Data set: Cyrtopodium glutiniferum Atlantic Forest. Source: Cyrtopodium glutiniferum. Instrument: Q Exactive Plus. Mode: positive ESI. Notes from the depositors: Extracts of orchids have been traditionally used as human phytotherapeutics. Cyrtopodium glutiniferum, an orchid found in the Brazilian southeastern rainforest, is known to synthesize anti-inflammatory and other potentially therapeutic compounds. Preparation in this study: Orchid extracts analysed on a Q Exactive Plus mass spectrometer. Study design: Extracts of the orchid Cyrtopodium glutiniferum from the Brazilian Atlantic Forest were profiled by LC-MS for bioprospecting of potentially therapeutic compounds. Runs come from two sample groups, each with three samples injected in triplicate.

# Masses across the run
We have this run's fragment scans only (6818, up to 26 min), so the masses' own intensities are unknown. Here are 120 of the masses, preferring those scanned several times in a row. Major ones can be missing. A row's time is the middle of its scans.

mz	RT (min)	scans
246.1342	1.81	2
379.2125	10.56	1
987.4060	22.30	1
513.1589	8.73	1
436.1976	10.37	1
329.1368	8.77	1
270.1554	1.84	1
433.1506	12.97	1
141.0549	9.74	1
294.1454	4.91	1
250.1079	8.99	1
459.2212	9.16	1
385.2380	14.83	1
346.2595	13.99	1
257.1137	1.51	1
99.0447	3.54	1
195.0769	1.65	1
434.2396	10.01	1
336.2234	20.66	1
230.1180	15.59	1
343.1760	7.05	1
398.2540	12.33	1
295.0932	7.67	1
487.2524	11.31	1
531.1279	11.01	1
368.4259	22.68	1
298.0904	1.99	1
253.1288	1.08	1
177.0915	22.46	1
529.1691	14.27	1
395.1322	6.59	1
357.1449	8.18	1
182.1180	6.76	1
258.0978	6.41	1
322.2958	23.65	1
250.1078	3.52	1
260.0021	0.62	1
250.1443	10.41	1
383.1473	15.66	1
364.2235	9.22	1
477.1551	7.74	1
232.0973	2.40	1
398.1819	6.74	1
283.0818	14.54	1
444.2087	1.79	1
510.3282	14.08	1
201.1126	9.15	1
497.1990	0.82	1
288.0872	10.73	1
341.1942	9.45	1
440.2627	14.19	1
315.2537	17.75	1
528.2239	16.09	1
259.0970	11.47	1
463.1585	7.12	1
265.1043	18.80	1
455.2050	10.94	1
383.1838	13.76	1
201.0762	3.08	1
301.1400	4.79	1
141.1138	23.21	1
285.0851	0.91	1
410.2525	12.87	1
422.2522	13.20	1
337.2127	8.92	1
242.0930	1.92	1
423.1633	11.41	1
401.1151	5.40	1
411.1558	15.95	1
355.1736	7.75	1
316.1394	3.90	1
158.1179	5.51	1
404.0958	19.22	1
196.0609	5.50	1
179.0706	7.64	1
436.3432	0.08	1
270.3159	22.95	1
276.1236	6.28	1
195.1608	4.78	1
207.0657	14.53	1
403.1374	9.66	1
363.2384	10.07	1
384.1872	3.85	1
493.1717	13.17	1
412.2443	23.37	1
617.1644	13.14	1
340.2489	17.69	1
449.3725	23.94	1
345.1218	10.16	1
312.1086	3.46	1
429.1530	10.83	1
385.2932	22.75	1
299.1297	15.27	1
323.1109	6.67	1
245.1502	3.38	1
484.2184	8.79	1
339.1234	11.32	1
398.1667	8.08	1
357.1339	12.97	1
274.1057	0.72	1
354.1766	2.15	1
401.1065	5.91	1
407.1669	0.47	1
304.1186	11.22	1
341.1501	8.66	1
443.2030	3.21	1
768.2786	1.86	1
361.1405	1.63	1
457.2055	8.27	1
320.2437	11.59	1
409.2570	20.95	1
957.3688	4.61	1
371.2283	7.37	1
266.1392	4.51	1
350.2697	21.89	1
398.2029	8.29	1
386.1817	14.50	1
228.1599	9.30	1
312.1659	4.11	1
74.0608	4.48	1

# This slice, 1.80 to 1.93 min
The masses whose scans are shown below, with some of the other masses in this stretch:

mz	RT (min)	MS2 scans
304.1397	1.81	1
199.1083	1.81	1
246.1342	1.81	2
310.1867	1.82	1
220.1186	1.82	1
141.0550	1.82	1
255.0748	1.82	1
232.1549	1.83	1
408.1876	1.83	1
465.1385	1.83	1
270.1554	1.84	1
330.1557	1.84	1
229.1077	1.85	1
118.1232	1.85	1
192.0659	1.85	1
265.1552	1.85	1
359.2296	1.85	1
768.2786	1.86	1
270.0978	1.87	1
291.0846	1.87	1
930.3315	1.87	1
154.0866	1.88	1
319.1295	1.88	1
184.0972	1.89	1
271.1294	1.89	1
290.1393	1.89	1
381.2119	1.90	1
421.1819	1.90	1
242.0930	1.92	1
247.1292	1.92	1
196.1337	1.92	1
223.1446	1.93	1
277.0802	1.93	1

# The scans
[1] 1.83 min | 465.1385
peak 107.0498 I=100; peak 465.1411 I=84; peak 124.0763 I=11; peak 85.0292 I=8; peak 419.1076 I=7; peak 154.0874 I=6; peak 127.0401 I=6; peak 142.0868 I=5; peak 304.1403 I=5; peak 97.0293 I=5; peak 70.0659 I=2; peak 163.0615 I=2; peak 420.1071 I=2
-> C17H30KO12+; most likely C17H30O12 as [M+K]+. No structure assigned. Another ion of the same compound would help confirm this.
Peak assignments:
- 465.1411: C17H30KO12+ precursor
- 127.0401: C6H7O3+
- 107.0498: C7H7O+
- 97.0293: C5H5O2+
- 85.0292: C4H5O2+

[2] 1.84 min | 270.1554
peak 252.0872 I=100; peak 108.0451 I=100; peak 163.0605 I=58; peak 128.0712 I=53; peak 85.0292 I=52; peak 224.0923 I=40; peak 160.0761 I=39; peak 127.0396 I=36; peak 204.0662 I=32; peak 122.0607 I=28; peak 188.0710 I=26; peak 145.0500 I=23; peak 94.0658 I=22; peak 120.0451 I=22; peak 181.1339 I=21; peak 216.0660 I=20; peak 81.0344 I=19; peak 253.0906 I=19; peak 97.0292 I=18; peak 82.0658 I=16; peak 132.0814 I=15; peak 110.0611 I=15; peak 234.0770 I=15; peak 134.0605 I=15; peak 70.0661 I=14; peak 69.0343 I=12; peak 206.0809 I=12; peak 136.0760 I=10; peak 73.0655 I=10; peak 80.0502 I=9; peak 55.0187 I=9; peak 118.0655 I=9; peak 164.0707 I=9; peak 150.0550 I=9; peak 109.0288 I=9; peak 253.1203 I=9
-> Ion formula probably C10H24NO7+. Another ion of the same compound would help confirm this.
Peak assignments:
- 145.0500: C6H9O4+
- 127.0396: C6H7O3+
- 109.0288: C6H5O2+
- 97.0292: C5H5O2+
- 85.0292: C4H5O2+
- 81.0344: C5H5O+
- 73.0655: C4H9O+
- 69.0343: C4H5O+
- 55.0187: C3H3O+

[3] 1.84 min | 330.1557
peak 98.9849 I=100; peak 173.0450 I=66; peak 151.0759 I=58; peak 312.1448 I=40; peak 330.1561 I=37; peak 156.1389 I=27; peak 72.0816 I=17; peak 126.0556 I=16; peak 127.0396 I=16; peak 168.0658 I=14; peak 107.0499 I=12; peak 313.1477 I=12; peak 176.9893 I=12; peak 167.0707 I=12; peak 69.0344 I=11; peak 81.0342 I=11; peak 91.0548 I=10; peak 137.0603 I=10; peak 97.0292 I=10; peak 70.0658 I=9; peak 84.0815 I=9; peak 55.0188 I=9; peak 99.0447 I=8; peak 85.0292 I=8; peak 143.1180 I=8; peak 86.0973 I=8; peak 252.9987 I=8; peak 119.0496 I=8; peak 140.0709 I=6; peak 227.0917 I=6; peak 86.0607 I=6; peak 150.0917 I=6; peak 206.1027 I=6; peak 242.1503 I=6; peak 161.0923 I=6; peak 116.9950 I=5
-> Ion formula probably C15H24NO7+.
Peak assignments:
- 330.1561: C15H24NO7+ precursor
- 227.0917: C11H15O5+
- 206.1027: C8H16NO5+
- 173.0450: C7H9O5+
- 168.0658: C8H10NO3+
- 167.0707: C9H11O3+
- 156.1389: C9H18NO+
- 151.0759: C9H11O2+
- 150.0917: C9H12NO+
- 140.0709: C7H10NO2+
- 137.0603: C8H9O2+
- 127.0396: C6H7O3+
- 126.0556: C6H8NO2+
- 119.0496: C8H7O+
- 107.0499: C7H7O+
- 99.0447: C5H7O2+
- 97.0292: C5H5O2+
- 91.0548: C7H7+
- 86.0973: C5H12N+
- 86.0607: C4H8NO+
- 85.0292: C4H5O2+
- 84.0815: C5H10N+
- 81.0342: C5H5O+
- 72.0816: C4H10N+
- 70.0658: C4H8N+
- 69.0344: C4H5O+
- 55.0188: C3H3O+

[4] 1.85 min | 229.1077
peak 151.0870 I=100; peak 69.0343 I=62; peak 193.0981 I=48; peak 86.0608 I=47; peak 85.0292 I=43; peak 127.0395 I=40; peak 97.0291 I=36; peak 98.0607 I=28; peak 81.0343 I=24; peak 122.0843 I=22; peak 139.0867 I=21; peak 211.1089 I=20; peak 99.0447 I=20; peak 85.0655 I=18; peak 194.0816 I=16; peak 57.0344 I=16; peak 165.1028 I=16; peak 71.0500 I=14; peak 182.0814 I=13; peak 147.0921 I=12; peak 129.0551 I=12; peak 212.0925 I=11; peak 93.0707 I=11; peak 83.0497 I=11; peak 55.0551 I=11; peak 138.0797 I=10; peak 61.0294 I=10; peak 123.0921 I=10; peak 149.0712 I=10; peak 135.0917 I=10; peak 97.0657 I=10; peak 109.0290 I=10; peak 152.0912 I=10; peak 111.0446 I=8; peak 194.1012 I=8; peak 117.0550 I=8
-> Ion formula probably C11H17O5+. Another ion of the same compound would help confirm this.

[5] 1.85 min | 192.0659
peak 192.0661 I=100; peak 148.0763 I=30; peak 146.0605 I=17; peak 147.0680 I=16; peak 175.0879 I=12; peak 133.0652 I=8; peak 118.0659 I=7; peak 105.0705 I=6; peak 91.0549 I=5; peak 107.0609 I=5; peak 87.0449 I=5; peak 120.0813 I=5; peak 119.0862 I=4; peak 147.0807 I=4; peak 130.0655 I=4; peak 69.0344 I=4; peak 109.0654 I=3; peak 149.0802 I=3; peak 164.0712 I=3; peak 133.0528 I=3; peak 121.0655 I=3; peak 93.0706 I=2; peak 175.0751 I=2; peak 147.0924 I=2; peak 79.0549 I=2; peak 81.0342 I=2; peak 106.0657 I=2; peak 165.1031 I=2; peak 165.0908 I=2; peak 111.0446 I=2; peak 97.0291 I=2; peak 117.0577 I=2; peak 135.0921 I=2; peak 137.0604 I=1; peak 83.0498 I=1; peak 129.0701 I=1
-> C10H10NO3+; most likely C10H9NO3 as [M+H]+. No structure assigned.
Peak assignments:
- 192.0661: C10H10NO3+ precursor
- 164.0712: C9H10NO2+ loss of CO
- 148.0763: C9H10NO+ loss of CO2
- 147.0680: C9H9NO+•
- 146.0605: C9H8NO+ loss of CH2O2
- 137.0604: C8H9O2+ loss of C2HNO
- 133.0652: C9H9O+ loss of CHNO2
- 130.0655: C9H8N+ loss of CH2O3
- 121.0655: C8H9O+ loss of C2HNO2
- 120.0813: C8H10N+ loss of C2O3
- 118.0659: C8H8N+ loss of C2H2O3
- 111.0446: C6H7O2+ loss of C4H3NO
- 109.0654: C7H9O+ loss of C3HNO2
- 106.0657: C7H8N+ loss of C3H2O3
- 105.0705: C8H9+ loss of C2HNO3
- 97.0291: C5H5O2+ loss of C5H5NO
- 93.0706: C7H9+ loss of C3HNO3
- 91.0549: C7H7+
- 87.0449: C4H7O2+
- 83.0498: C5H7O+
- 81.0342: C5H5O+
- 79.0549: C6H7+
- 69.0344: C4H5O+

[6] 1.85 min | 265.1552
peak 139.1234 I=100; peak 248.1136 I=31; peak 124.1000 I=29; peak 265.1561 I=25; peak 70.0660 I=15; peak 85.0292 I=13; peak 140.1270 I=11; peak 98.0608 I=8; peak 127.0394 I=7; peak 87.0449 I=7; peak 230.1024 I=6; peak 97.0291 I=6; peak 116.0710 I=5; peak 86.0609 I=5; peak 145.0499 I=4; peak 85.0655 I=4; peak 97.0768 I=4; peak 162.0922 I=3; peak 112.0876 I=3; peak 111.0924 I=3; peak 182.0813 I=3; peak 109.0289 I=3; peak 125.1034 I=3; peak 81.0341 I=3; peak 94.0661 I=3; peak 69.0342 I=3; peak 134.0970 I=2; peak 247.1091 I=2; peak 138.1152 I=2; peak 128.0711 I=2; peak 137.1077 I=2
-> Ion formula probably C14H21N2O3+. Another ion of the same compound would help confirm this.
Peak assignments:
- 265.1561: C14H21N2O3+ precursor
- 139.1234: C8H15N2+
- 127.0394: C6H7O3+
- 116.0710: C5H10NO2+
- 98.0608: C5H8NO+
- 97.0291: C5H5O2+
- 87.0449: C4H7O2+
- 86.0609: C4H8NO+
- 85.0292: C4H5O2+
- 70.0660: C4H8N+

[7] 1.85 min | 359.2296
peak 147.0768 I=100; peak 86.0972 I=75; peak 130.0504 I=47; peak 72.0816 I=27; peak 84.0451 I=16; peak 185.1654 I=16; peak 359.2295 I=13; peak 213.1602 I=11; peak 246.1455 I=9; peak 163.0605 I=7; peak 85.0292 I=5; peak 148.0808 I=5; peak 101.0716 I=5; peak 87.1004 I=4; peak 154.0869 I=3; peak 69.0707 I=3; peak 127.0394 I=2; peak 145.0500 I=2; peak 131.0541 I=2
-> C16H31N4O5+; most likely C16H30N4O5 as [M+H]+. No structure assigned. Class: Polypeptides.
Ranked candidates for C16H30N4O5 [M+H]+:
- Val-Leu-Gln, CC(C)CC(NC(=O)C(N)C(C)C)C(=O)NC(CCC(N)=O)C(=O)O, p=21%
- Val-Ile-Gln, CCC(C)C(NC(=O)C(N)C(C)C)C(=O)NC(CCC(N)=O)C(=O)O, p=12%
- something else, p=67%
Peak assignments:
- 359.2295: C16H31N4O5+ precursor
- 246.1455: C10H20N3O4+
- 213.1602: C11H21N2O2+
- 185.1654: C10H21N2O+
- 163.0605: C6H11O5+
- 147.0768: C5H11N2O3+
- 130.0504: C5H8NO3+
- 101.0716: C4H9N2O+
- 86.0972: C5H12N+
- 85.0292: C4H5O2+
- 84.0451: C4H6NO+
- 72.0816: C4H10N+

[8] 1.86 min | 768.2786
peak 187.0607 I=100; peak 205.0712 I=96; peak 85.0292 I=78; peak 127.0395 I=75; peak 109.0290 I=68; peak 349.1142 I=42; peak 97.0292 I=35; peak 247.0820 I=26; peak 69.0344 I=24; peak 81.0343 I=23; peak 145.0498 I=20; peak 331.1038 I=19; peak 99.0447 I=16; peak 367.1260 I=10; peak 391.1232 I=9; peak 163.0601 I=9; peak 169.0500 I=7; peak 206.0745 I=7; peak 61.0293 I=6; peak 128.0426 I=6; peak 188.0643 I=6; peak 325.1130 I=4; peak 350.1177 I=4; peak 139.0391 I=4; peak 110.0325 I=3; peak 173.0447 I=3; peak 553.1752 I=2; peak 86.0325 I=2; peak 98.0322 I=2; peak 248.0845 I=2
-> Tentatively CC(=O)OCC1OC(O)C(O)C(OC2OC(CO)C(O)C(OC3OC(CO)C(O)C(OC(C)=O)C3OC3OC(CO)C(O)C(O)C3O)C2O)C1O or a related isomer (C28H46O23, [M+NH4]+). Class: Organooxygen compounds.
Peak assignments:
- 367.1260: C14H23O11+
- 349.1142: C14H21O10+
- 331.1038: C14H19O9+
- 247.0820: C10H15O7+
- 205.0712: C8H13O6+
- 187.0607: C8H11O5+
- 169.0500: C8H9O4+
- 163.0601: C6H11O5+
- 145.0498: C6H9O4+
- 127.0395: C6H7O3+
- 109.0290: C6H5O2+
- 99.0447: C5H7O2+
- 97.0292: C5H5O2+
- 85.0292: C4H5O2+
- 81.0343: C5H5O+
- 69.0344: C4H5O+
- 61.0293: C2H5O2+

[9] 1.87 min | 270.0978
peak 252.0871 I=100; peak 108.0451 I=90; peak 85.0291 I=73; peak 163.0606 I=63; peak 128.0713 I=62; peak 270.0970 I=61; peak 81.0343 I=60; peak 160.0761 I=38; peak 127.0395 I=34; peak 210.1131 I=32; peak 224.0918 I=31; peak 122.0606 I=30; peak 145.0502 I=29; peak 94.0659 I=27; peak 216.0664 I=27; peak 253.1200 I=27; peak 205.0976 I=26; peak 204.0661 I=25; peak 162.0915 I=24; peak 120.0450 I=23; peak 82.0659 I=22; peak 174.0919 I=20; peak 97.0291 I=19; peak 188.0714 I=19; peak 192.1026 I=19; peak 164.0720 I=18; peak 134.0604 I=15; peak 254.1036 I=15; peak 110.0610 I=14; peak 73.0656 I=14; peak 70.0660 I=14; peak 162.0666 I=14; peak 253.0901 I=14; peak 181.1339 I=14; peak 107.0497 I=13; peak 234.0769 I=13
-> Precursor loses H2O to 252.0871, CH2O2 to 224.0918, C6H10O5 to 108.0451, C6H8O6 to 94.0659. Tentative formulas, best first: C12H16NO6+ 0.95. Top candidate: [M+H]+ of C12H15NO6. Assuming C12H16NO6+: assigned ions: 252.0871 C12H14NO5+, 234.0769 C12H12NO4+, 216.0664 C12H10NO3+, 204.0661 C11H10NO3+, 192.1026 C11H14NO2+, 188.0714 C11H10NO2+, 174.0919 C11H12NO+, 164.0720 C9H10NO2+, 163.0606 C6H11O5+, 162.0915 C10H12NO+, 160.0761 C10H10NO+, 145.0502 C6H9O4+, 134.0604 C8H8NO+, 128.0713 C6H10NO2+, 127.0395 C6H7O3+, 122.0606 C7H8NO+, 120.0450 C7H6NO+, 110.0610 C6H8NO+, 108.0451 C6H6NO+, 107.0497 C7H7O+, 97.0291 C5H5O2+, 94.0659 C6H8N+, 85.0291 C4H5O2+, 82.0659 C5H8N+, 81.0343 C5H5O+, 73.0656 C4H9O+, 70.0660 C4H8N+.

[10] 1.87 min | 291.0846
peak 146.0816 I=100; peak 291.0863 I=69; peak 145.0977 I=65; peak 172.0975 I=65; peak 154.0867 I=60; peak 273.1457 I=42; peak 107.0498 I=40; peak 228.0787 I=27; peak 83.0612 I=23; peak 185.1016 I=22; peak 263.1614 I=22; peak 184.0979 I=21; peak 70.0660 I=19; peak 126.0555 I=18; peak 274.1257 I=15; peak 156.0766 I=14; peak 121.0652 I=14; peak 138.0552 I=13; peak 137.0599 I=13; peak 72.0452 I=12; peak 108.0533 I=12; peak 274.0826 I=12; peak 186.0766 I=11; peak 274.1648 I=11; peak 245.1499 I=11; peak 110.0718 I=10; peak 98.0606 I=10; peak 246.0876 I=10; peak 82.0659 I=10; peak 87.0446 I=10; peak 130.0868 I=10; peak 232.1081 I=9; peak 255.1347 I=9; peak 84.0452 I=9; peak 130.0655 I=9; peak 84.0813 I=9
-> Low-mass fragments fit 172.0975 C8H14NO3+, 154.0867 C8H12NO2+, 146.0816 C6H12NO3+, 145.0977 C6H13N2O2+, 138.0552 C7H8NO2+, 130.0868 C6H12NO2+, 130.0655 C9H8N+, 126.0555 C6H8NO2+, 121.0652 C8H9O+, 110.0718 C5H8N3+, 107.0498 C7H7O+, 98.0606 C5H8NO+, 87.0446 C4H7O2+, 84.0813 C5H10N+, 84.0452 C4H6NO+, 83.0612 C4H7N2+, 82.0659 C5H8N+, 72.0452 C3H6NO+.

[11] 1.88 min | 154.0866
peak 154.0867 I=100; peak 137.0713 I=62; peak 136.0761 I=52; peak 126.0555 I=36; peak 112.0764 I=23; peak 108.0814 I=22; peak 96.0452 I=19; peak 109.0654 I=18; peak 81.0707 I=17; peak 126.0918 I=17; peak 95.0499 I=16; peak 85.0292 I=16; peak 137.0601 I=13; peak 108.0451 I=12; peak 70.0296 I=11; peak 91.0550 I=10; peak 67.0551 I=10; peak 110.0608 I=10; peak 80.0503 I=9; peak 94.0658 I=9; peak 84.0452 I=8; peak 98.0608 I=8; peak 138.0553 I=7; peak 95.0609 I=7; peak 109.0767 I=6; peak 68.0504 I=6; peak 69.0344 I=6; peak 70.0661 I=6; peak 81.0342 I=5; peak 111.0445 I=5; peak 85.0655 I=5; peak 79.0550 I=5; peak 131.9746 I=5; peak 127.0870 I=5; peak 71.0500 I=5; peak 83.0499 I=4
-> The ion is C8H12NO2+.
Peak assignments:
- 154.0867: C8H12NO2+ precursor
- 138.0553: C7H8NO2+ loss of CH4
- 137.0601: C8H9O2+ loss of NH3
- 136.0761: C8H10NO+ loss of H2O
- 126.0918: C7H12NO+ loss of CO
- 126.0555: C6H8NO2+ loss of C2H4
- 112.0764: C6H10NO+ loss of C2H2O
- 111.0445: C6H7O2+ loss of C2H5N
- 110.0608: C6H8NO+ loss of C2H4O
- 109.0654: C7H9O+ loss of CH3NO
- 108.0814: C7H10N+ loss of CH2O2
- 108.0451: C6H6NO+ loss of C2H6O
- 98.0608: C5H8NO+ loss of C3H4O
- 96.0452: C5H6NO+ loss of C3H6O
- 95.0499: C6H7O+ loss of C2H5NO
- 94.0658: C6H8N+ loss of C2H4O2
- 91.0550: C7H7+ loss of CH5NO2
- 85.0655: C5H9O+ loss of C3H3NO
- 85.0292: C4H5O2+ loss of C4H7N
- 84.0452: C4H6NO+ loss of C4H6O
- 83.0499: C5H7O+ loss of C3H5NO
- 81.0707: C6H9+ loss of C2H3NO2
- 81.0342: C5H5O+ loss of C3H7NO
- 80.0503: C5H6N+ loss of C3H6O2
- 79.0550: C6H7+ loss of C2H5NO2
- 71.0500: C4H7O+ loss of C4H5NO
- 70.0661: C4H8N+ loss of C4H4O2
- 70.0296: C3H4NO+ loss of C5H8O
- 69.0344: C4H5O+ loss of C4H7NO
- 68.0504: C4H6N+ loss of C4H6O2
- 67.0551: C5H7+ loss of C3H5NO2

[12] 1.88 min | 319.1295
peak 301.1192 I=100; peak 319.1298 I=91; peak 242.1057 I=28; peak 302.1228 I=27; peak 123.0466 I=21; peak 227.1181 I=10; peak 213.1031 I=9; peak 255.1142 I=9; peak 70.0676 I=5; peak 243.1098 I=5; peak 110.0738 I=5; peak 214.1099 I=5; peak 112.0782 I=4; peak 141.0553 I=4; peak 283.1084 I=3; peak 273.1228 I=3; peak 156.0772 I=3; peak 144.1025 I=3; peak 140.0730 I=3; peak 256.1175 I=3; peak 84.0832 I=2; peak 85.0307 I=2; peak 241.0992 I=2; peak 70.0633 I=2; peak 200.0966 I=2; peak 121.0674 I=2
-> C16H19N2O5+; most likely C16H18N2O5 as [M+H]+. No structure assigned.
Peak assignments:
- 319.1298: C16H19N2O5+ precursor
- 301.1192: C16H17N2O4+ loss of H2O
- 255.1142: C15H15N2O2+ loss of CH2O2 + H2O
- 242.1057: C14H14N2O2+•
- 213.1031: C13H13N2O+

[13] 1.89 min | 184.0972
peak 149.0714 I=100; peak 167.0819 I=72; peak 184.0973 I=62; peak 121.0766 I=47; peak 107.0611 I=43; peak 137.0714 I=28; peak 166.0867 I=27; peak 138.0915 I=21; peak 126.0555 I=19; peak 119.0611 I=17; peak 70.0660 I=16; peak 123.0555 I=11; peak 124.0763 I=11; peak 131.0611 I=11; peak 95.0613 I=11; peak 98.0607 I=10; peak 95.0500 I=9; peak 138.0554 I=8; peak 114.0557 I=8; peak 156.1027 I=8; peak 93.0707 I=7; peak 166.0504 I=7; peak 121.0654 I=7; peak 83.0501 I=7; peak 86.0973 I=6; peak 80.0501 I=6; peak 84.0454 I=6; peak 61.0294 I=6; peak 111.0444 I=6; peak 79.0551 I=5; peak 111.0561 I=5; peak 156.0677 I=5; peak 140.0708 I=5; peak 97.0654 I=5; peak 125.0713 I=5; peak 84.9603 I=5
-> The ion is C9H14NO3+. Another ion of the same compound would help confirm this. Some main peaks are unassigned, so the spectrum may be mixed.

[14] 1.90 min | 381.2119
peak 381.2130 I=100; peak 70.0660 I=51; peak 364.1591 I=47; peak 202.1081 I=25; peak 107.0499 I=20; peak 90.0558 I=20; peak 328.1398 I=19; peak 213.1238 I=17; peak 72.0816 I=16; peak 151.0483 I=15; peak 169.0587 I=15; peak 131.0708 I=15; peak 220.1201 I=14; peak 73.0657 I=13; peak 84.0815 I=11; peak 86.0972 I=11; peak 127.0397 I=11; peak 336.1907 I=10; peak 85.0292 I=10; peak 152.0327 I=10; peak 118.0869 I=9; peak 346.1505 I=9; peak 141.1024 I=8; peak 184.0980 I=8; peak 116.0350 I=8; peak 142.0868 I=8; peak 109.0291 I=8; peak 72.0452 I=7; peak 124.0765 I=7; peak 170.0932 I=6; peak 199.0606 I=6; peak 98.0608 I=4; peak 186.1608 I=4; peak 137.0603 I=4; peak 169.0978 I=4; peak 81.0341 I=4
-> Appears at about the same time as scan 7, and together they fit one molecule, C16H30N4O5, as [M+H]+ there and [M+Na]+ here. Tentatively Leu-Val-Gln, CC(C)CC(N)C(=O)NC(C(=O)NC(CCC(N)=O)C(=O)O)C(C)C or a related isomer (C16H30N4O5, [M+Na]+). Class: Polypeptides. Another ion of the same compound would help confirm this.
Peak assignments:
- 381.2130: C16H30N4NaO5+ precursor
- 336.1907: C15H27N3NaO4+ loss of CH3NO
- 220.1201: C9H18NO5+
- 213.1238: C10H17N2O3+
- 202.1081: C9H16NO4+
- 186.1608: C9H20N3O+
- 184.0980: C9H14NO3+
- 170.0932: C7H12N3O2+
- 169.0978: C8H13N2O2+
- 169.0587: C5H10N2NaO3+
- 152.0327: C5H7NNaO3+
- 151.0483: C5H8N2NaO2+
- 142.0868: C7H12NO2+
- 141.1024: C7H13N2O+
- 137.0603: C8H9O2+
- 131.0708: C6H11O3+
- 127.0397: C6H7O3+
- 124.0765: C7H10NO+
- 118.0869: C5H12NO2+
- 116.0350: C4H6NO3+
- 109.0291: C6H5O2+
- 107.0499: C7H7O+
- 98.0608: C5H8NO+
- 90.0558: C3H8NO2+
- 86.0972: C5H12N+
- 85.0292: C4H5O2+
- 84.0815: C5H10N+
- 81.0341: C5H5O+
- 73.0657: C4H9O+
- 72.0816: C4H10N+
- 72.0452: C3H6NO+
- 70.0660: C4H8N+

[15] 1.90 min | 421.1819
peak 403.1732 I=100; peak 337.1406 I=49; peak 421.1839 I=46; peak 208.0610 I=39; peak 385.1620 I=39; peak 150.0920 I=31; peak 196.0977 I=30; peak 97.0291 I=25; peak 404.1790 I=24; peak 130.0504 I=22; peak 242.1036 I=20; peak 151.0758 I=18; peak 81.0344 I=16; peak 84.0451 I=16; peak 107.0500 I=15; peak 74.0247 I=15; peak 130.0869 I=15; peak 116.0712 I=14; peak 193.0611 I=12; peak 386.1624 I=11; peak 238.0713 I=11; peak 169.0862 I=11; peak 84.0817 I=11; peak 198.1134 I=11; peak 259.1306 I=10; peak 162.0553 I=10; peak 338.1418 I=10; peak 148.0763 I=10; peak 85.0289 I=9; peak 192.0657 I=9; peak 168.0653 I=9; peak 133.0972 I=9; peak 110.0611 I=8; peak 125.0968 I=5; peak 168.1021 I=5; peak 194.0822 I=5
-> Precursor loses H2O to 403.1732, 2 H2O to 385.1620, C6H10O5 to 259.1306. Low-mass fragments fit 150.0920 C9H12NO+, 130.0869 C6H12NO2+, 130.0504 C5H8NO3+, 125.0968 C8H13O+, 116.0712 C5H10NO2+, 110.0611 C6H8NO+, 107.0500 C7H7O+, 97.0291 C5H5O2+, 85.0289 C4H5O2+, 84.0817 C5H10N+, 84.0451 C4H6NO+.

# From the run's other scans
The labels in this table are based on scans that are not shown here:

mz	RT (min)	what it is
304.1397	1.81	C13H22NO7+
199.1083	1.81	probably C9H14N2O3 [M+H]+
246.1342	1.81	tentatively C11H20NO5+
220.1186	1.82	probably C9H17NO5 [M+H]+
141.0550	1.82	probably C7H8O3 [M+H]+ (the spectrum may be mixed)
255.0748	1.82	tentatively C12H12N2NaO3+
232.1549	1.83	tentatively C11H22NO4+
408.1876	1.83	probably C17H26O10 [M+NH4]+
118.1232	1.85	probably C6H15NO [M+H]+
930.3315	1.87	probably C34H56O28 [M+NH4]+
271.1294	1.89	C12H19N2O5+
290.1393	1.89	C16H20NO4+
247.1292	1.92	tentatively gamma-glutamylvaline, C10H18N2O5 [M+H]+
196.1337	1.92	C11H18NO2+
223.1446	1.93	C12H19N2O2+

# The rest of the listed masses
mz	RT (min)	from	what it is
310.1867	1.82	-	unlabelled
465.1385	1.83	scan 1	probably C17H30O12 [M+K]+
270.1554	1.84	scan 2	tentatively C10H24NO7+
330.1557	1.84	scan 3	tentatively C15H24NO7+
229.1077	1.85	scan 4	tentatively C11H17O5+
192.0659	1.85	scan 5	probably C10H9NO3 [M+H]+
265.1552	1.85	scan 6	tentatively C14H21N2O3+
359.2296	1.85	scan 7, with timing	probably [M+H]+ of the molecule that gives 381.2119 (tentatively Leu-Val-Gln or an isomer)
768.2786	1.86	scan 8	tentatively CC(=O)OCC1OC(O)C(O)C(OC2OC(CO)C(O)C(OC3OC(CO)C(O)C(OC(C)=O)C3OC3OC(CO)C(O)C(O)C3O)C2O)C1O or an isomer, C28H46O23 [M+NH4]+
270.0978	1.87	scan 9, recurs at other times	unlabelled (perhaps background, or a peak's tail)
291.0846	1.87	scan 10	unlabelled
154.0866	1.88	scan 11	C8H12NO2+
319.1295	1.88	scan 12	probably C16H18N2O5 [M+H]+
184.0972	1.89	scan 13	probably C9H14NO3+ (the spectrum may be mixed)
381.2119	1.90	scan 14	tentatively Leu-Val-Gln or an isomer, C16H30N4O5 [M+Na]+
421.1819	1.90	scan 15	unlabelled
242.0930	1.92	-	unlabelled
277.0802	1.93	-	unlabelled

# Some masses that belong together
- At 1.90 min, 2 masses probably come from one molecule, tentatively Leu-Val-Gln or an isomer (C16H30N4O5): 381.2119 [M+Na]+ and 359.2296 [M+H]+.